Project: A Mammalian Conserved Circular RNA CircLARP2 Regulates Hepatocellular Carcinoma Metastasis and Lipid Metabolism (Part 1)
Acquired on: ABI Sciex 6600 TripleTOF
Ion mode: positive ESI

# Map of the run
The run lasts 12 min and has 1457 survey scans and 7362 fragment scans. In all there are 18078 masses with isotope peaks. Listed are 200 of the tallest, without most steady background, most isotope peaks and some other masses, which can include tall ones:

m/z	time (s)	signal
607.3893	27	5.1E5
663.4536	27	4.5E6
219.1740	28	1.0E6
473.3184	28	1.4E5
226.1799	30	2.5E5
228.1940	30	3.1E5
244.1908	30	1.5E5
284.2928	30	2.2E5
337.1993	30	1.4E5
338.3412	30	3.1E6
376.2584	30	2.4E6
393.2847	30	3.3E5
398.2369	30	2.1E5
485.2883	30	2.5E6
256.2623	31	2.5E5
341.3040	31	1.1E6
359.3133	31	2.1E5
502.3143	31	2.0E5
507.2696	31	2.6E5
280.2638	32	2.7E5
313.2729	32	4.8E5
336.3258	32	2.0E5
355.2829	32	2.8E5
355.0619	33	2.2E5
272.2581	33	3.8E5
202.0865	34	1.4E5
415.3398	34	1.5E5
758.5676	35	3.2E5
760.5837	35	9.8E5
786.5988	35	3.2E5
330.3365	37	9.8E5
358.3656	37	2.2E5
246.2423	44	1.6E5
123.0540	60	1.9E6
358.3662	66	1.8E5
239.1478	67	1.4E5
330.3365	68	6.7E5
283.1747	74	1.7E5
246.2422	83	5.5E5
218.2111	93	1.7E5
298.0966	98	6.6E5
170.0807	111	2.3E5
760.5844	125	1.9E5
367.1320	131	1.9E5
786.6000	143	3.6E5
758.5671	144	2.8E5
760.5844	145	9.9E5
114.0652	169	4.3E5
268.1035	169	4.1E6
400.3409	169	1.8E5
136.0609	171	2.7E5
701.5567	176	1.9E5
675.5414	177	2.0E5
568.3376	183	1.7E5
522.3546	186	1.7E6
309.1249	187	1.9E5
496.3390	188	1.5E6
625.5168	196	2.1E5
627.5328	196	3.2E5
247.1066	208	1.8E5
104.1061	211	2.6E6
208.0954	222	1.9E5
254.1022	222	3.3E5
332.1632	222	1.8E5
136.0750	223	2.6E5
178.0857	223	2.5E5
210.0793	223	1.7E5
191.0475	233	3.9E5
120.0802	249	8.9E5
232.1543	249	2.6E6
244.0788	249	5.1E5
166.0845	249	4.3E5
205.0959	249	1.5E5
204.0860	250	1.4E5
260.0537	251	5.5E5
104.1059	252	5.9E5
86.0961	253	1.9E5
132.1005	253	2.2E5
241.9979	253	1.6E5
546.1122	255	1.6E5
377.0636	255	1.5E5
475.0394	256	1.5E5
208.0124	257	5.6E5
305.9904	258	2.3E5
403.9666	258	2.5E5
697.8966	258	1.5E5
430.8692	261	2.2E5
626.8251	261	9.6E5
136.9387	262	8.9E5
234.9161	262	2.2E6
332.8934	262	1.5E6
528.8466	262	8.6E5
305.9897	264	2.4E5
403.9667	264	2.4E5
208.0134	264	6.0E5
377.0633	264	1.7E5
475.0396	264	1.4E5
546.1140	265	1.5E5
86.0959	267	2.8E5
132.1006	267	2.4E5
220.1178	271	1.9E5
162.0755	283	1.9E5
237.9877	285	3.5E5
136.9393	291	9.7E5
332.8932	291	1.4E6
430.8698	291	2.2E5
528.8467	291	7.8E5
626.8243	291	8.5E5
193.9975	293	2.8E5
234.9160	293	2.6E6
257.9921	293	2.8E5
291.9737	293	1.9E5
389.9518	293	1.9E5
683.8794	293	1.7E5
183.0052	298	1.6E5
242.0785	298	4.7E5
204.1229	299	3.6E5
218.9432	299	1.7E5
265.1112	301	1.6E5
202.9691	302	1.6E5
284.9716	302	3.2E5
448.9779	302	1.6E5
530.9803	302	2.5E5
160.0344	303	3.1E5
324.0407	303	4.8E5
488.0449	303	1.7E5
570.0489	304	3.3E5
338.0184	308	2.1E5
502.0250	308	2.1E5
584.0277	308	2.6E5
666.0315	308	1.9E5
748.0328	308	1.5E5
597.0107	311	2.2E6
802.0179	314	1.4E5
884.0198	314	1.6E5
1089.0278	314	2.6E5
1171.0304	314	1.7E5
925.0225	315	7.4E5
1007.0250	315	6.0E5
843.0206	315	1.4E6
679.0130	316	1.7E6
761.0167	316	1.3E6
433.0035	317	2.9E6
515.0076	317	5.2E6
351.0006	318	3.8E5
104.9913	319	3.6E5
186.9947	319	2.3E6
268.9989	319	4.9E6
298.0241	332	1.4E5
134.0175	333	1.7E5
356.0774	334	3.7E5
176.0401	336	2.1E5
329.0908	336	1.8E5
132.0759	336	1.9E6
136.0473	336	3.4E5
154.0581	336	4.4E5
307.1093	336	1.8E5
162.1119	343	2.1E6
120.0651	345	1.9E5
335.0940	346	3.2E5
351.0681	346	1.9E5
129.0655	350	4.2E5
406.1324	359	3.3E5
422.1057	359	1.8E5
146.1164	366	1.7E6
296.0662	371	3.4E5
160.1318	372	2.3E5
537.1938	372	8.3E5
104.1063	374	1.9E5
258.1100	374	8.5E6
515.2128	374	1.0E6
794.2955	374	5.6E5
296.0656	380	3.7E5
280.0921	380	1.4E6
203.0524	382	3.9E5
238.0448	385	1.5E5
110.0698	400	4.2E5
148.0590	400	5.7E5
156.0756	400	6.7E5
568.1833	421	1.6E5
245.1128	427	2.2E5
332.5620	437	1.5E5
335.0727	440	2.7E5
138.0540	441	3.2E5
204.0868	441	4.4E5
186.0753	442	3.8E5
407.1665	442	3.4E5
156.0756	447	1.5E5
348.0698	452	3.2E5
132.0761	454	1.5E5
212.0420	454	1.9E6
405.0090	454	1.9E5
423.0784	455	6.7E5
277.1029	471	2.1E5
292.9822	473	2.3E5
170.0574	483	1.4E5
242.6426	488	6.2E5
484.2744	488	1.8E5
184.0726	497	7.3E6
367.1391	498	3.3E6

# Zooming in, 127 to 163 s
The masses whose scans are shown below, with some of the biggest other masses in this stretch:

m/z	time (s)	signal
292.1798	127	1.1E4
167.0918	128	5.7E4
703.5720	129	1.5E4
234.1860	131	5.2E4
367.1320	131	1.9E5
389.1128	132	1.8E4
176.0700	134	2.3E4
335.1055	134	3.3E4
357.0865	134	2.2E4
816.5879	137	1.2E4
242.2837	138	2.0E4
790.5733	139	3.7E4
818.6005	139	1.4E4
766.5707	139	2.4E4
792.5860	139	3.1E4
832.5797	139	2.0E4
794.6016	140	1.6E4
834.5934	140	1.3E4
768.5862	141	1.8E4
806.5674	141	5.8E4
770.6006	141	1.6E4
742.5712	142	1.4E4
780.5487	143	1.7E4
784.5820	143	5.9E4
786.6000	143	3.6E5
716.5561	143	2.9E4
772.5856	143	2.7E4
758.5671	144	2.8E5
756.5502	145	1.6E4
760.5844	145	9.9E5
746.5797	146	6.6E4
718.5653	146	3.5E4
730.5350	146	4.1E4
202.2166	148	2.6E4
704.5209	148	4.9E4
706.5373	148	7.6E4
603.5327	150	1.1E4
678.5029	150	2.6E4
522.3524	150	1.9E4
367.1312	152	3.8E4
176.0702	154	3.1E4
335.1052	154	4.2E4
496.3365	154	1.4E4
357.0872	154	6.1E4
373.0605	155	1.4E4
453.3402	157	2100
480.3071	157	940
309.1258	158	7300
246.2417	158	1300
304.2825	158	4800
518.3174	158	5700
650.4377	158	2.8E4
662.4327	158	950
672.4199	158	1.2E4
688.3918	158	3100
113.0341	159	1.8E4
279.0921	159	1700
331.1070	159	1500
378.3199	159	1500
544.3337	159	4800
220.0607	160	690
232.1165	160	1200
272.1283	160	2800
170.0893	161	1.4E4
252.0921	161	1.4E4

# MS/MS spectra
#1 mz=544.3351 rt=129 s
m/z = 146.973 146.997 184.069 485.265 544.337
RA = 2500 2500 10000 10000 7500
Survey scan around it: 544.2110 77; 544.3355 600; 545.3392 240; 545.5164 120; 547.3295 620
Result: Tentative composition C28H51NO7P+. A better scan would help confirm this.

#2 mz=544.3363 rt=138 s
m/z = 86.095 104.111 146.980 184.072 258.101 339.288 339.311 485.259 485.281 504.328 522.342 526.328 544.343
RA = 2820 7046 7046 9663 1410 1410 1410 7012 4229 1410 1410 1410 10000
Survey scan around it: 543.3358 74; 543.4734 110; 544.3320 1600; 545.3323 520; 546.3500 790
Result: Tentative composition C28H51NO7P+. A better scan would help confirm this.

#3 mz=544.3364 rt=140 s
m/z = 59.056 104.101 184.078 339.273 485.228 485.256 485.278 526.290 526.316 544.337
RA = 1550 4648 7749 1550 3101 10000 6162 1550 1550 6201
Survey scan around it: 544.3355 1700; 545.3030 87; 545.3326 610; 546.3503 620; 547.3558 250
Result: Tentative composition C28H51NO7P+. A better scan would help confirm this. Some main peaks are unassigned, so the spectrum may be mixed.

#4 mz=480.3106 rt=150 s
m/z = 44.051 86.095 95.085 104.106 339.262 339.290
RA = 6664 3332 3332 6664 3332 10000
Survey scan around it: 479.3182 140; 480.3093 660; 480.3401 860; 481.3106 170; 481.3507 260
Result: Probably LPE 18:1, C23H46NO7P, as [M+H]+. The spectrum may be mixed.
Annotated peaks:
95.085 C7H11+
104.106 C5H14NO+
339.290 C21H39O3+

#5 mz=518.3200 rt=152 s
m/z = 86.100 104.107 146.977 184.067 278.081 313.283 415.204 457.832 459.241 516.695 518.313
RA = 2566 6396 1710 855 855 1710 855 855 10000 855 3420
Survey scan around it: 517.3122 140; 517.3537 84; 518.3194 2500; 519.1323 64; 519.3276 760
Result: Tentative composition C24H50NNaO7P+. A better scan would help confirm this.

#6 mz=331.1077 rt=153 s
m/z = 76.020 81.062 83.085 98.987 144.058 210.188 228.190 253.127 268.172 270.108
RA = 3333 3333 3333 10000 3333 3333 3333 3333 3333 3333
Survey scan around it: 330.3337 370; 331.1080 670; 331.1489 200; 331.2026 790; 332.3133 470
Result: Likely benzylpenilloic acid, CC1(C)SC(CNC(=O)Cc2ccccc2)NC1C(=O)O (C15H20N2O3S, [M+Na]+). Another ion of the same compound would help confirm this. The spectrum may be mixed.
Annotated peaks:
76.020 C2H6NS+
83.085 C6H11+
98.987 C2H4NaOS+
270.108 C14H17NNaO3+ (CH3NS lost)

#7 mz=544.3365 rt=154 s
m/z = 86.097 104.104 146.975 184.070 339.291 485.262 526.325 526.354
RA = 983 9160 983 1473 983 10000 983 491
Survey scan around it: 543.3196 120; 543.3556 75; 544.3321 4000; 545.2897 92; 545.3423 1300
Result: Precursor loses C3H9N to 485.262. By mass alone: 86.097 C5H12N+.

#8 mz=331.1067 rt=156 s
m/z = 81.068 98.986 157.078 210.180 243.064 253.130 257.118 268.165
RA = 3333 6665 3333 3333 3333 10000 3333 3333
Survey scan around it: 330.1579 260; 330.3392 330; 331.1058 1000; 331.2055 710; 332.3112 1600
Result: Likely benzylpenilloic acid, CC1(C)SC(CNC(=O)Cc2ccccc2)NC1C(=O)O (C15H20N2O3S, [M+Na]+). Another ion of the same compound would help confirm this. The spectrum may be mixed.
Annotated peaks:
98.986 C2H4NaOS+
253.130 C14H18N2NaO+ (CH2O2S lost)

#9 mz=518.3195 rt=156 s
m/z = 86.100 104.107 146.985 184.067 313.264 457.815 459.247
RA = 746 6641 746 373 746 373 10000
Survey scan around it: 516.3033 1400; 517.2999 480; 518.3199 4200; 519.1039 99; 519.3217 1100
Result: Probably LPC 16:0, C24H50NO7P, as [M+Na]+.
Annotated peaks:
104.107 C5H14NO+
146.985 C4H4O4P+
459.247 C21H41NaO7P+ (C3H9N lost)

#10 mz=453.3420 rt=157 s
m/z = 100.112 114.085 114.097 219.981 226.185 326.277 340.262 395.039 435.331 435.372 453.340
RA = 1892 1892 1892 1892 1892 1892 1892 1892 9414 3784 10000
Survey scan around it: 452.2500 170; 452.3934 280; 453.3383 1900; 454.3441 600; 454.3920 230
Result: Precursor loses H2O to 435.331. By mass alone: 100.112 C6H14N+.

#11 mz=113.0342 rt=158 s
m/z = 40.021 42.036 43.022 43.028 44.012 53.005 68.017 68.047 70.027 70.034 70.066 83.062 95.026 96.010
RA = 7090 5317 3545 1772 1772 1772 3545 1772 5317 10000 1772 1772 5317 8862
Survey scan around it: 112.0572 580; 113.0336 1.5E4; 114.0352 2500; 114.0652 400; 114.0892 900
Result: Unassigned.

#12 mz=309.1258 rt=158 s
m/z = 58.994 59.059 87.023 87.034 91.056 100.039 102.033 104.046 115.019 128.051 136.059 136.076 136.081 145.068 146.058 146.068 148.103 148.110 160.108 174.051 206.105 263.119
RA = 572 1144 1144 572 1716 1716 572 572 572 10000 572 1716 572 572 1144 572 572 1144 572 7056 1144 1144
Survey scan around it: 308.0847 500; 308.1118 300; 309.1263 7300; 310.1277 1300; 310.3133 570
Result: Likely benzylpenilloic acid, CC1(C)SC(CNC(=O)Cc2ccccc2)NC1C(=O)O (C15H20N2O3S, [M+H]+). A better scan would help confirm this.
Annotated peaks:
58.994 C2H3S+
59.059 C2H7N2+
91.056 C4H11S+
100.039 C4H6NO2+
102.033 C7H4N+
128.051 C9H6N+
136.076 C8H10NO+ (piece *NC(=O)Cc1ccccc1)
145.068 C7H13OS+
263.119 C14H19N2OS+ (CH2O2 lost)
Structure candidates for C15H20N2O3S [M+H]+, most likely first:
benzylpenilloic acid, CC1(C)SC(CNC(=O)Cc2ccccc2)NC1C(=O)O (74%)
none of these (26%)

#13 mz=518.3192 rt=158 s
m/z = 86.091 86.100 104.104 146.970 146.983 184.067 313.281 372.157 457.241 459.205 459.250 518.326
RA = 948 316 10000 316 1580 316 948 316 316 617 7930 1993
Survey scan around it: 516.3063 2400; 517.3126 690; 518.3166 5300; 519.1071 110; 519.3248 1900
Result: LPC 16:0, C24H50NO7P, [M+Na]+ (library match).
Annotated peaks:
146.983 C4H4O4P+
459.250 C21H41NaO7P+ (C3H9N lost)
518.326 precursor

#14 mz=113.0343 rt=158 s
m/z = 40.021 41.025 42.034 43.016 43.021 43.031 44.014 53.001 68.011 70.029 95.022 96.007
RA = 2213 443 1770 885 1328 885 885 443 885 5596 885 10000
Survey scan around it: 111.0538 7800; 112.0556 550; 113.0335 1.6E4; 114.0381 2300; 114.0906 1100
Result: C4H4N2O2, seen as [M+H]+. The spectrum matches Uracil, Oc1ccnc(O)n1 (MSI level 2). Isomers are not excluded.
Annotated peaks:
42.034 C2H4N+ (C2HNO2 lost)
44.014 CH2NO+ (C3H3NO lost)
70.029 C3H4NO+ (HNCO lost)
96.007 C4H2NO2+ (NH3 lost)

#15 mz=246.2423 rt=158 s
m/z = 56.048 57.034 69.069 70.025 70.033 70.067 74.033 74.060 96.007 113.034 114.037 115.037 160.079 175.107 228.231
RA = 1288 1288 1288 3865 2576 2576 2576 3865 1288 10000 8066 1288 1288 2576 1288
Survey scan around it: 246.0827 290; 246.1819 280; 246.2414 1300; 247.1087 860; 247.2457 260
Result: Tentative composition C14H32NO2+. This spectrum alone may not be enough to confirm it. Some main peaks are unassigned, so the spectrum may be mixed. The spectrum may be mixed.

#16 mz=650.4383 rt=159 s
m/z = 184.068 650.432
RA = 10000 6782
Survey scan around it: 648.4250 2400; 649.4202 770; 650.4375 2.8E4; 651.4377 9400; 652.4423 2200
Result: Ion formula C33H65NO9P+; adduct and structure open. A better scan would help confirm this. Some main peaks are unassigned, so the spectrum may be mixed.

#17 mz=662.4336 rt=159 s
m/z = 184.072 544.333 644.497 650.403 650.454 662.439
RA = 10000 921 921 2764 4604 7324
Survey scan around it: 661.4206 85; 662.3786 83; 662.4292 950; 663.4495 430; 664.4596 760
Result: Probably PS O-28:2, C34H64NO9P, as [M+H]+. A better scan would help confirm this.
Annotated peaks:
184.072 C5H15NO4P+
662.439 precursor

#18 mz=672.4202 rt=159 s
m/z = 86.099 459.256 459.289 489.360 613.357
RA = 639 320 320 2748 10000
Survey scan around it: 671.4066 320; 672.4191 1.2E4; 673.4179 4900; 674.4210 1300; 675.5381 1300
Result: Elutes with scan 16, and together they fit one molecule, C33H64NO9P, as [M+H]+ there and [M+Na]+ here. The ion is then C33H64NNaO9P+.

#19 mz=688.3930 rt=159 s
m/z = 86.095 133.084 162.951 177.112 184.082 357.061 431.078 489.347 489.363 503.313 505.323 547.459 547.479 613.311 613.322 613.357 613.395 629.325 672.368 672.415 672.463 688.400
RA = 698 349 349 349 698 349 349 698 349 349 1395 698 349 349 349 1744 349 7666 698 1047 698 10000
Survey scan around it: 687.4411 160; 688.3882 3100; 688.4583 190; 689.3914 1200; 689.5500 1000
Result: Elutes with scan 16, and together they fit one molecule, C33H64NO9P, as [M+H]+ there and [M+K]+ here. So this ion is probably C33H64KNO9P+.
Annotated peaks:
184.082 C5H14NO6+
505.323 C28H51KO3P+
613.322 C30H55KO8P+ (C3H9NO lost)
629.325 C30H55KO9P+ (C3H9N lost)
672.368 C32H60KNO9P+ (CH4 lost)
688.400 precursor

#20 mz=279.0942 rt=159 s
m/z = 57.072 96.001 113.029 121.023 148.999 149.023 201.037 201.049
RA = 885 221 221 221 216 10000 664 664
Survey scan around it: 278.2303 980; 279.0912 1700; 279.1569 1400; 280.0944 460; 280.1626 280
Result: Tentatively 1-(beta-Ribofuranosyl)-1,4-dihydronicotinamide, NC(=O)C1=CN(C2OC(CO)C(O)C2O)C=CC1 (C11H16N2O5, [M+Na]+). Another ion of the same compound would help confirm this.
Annotated peaks:
149.023 C8H5O3+
201.049 C5H10N2NaO5+ (C6H6 lost)

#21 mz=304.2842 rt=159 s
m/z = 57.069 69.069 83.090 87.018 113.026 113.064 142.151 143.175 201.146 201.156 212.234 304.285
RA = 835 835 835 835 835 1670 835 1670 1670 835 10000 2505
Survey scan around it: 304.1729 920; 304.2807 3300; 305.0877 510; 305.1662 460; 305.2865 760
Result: By mass alone: 69.069 C5H9+, 57.069 C4H9+.

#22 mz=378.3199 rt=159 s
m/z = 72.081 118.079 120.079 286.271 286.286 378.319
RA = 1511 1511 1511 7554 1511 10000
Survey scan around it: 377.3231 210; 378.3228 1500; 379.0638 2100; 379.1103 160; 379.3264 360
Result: Tentative formulas, best first: C20H44NO5+, score 0.77. Assuming C20H44NO5+: fragments: 286.271 C17H36NO2+, 72.081 C4H10N+.

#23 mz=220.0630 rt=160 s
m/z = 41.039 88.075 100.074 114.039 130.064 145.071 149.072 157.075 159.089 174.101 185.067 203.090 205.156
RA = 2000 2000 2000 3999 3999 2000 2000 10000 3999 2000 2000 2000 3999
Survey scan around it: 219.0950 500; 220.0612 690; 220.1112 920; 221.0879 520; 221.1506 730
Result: By mass alone: 88.075 C4H10NO+, 41.039 C3H5+. The spectrum may be mixed.

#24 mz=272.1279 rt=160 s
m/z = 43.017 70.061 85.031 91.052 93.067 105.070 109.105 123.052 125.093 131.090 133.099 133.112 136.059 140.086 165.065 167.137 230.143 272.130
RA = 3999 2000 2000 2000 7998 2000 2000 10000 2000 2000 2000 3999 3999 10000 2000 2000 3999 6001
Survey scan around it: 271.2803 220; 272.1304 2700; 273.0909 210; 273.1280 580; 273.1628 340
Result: Tentative composition C16H18NO3+. This spectrum alone may not be enough to confirm it. Some main peaks are unassigned, so the spectrum may be mixed.

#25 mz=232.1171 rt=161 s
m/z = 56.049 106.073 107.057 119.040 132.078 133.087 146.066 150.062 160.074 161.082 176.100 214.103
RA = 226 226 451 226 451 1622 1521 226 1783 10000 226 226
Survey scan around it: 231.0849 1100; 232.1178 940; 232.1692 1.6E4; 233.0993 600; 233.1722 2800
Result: Tentatively bis-tris, OCCN(CCO)C(CO)(CO)CO (C8H19NO5, [M+Na]+). Likely class: Organonitrogen compounds. Another ion of the same compound would help confirm this. The spectrum may be mixed.
Annotated peaks:
133.087 C6H13O3+ (C2H6NNaO2 lost)
161.082 C7H13O4+

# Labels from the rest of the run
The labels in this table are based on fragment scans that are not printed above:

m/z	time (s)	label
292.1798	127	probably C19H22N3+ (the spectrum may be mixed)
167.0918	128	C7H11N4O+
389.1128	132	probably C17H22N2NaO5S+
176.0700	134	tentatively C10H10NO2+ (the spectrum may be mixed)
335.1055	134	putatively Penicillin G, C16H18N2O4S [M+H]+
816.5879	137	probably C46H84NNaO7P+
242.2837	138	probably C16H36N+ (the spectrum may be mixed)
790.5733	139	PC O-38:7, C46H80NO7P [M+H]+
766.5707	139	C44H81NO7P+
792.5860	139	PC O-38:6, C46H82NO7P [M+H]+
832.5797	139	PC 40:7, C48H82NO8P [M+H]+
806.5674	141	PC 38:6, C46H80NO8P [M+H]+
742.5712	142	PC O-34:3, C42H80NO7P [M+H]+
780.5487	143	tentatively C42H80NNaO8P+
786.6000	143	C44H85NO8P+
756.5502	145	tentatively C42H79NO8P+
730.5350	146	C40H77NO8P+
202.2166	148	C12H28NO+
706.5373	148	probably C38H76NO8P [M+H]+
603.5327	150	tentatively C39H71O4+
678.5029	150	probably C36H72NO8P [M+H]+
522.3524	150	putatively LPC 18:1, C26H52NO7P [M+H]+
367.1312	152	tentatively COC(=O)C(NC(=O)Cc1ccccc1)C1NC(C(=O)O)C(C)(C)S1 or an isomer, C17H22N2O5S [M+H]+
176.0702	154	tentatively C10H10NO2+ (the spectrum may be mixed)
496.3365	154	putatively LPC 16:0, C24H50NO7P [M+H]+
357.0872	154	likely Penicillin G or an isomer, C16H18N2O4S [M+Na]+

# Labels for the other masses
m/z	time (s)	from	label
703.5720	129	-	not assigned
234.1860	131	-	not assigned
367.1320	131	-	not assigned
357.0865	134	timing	probably [M+Na]+ of the molecule that gives 335.1055 (putatively Penicillin G)
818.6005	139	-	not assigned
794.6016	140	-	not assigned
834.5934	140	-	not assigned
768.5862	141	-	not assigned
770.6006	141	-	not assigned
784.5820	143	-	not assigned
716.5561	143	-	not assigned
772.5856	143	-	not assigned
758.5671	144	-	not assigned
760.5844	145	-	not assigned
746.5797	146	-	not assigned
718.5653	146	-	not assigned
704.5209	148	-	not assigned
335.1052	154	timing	probably [M+H]+ of the molecule that gives 357.0872 (likely Penicillin G or an isomer)
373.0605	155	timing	probably [M+K]+ of the molecule that gives 357.0872 (likely Penicillin G or an isomer)
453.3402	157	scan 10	not assigned
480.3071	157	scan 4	likely LPE 18:1, C23H46NO7P [M+H]+ (the spectrum may be mixed)
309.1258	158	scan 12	likely benzylpenilloic acid, C15H20N2O3S [M+H]+
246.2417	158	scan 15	tentatively C14H32NO2+ (the spectrum may be mixed)
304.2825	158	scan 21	not assigned
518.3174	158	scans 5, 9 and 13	likely LPC 16:0, C24H50NO7P [M+Na]+
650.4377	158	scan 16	probably C33H65NO9P+ (the spectrum may be mixed), which with 672.4199 and 688.3918 fits [M+H]+ of C33H64NO9P
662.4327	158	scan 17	likely PS O-28:2, C34H64NO9P [M+H]+
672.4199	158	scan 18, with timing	probably [M+Na]+ of the molecule that gives 650.4377 (C33H64NO9P)
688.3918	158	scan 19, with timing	probably [M+K]+ of the molecule that gives 650.4377 (C33H64NO9P)
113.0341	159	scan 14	putatively Uracil, C4H4N2O2 [M+H]+
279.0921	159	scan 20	tentatively 1-(beta-Ribofuranosyl)-1,4-dihydronicotinamide, C11H16N2O5 [M+Na]+
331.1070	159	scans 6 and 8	likely benzylpenilloic acid, C15H20N2O3S [M+Na]+ (the spectrum may be mixed)
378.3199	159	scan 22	not assigned
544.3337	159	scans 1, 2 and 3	tentatively C28H51NO7P+
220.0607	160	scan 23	not assigned
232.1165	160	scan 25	tentatively bis-tris, C8H19NO5 [M+Na]+ (the spectrum may be mixed), usually a lab contaminant
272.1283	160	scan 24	tentatively C16H18NO3+ (the spectrum may be mixed)
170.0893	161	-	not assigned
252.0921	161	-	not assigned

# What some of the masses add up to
- At 134 s, 2 masses probably come from one molecule, putatively Penicillin G (C16H18N2O4S): 335.1055 [M+H]+ and 357.0865 [M+Na]+.
- At 154 s, 3 masses probably come from one molecule, likely Penicillin G or an isomer (C16H18N2O4S): 357.0872 [M+Na]+, 335.1052 [M+H]+ and 373.0605 [M+K]+.
- At 158 s, 3 masses probably come from one molecule, C33H64NO9P: 650.4377 [M+H]+, 672.4199 [M+Na]+ and 688.3918 [M+K]+.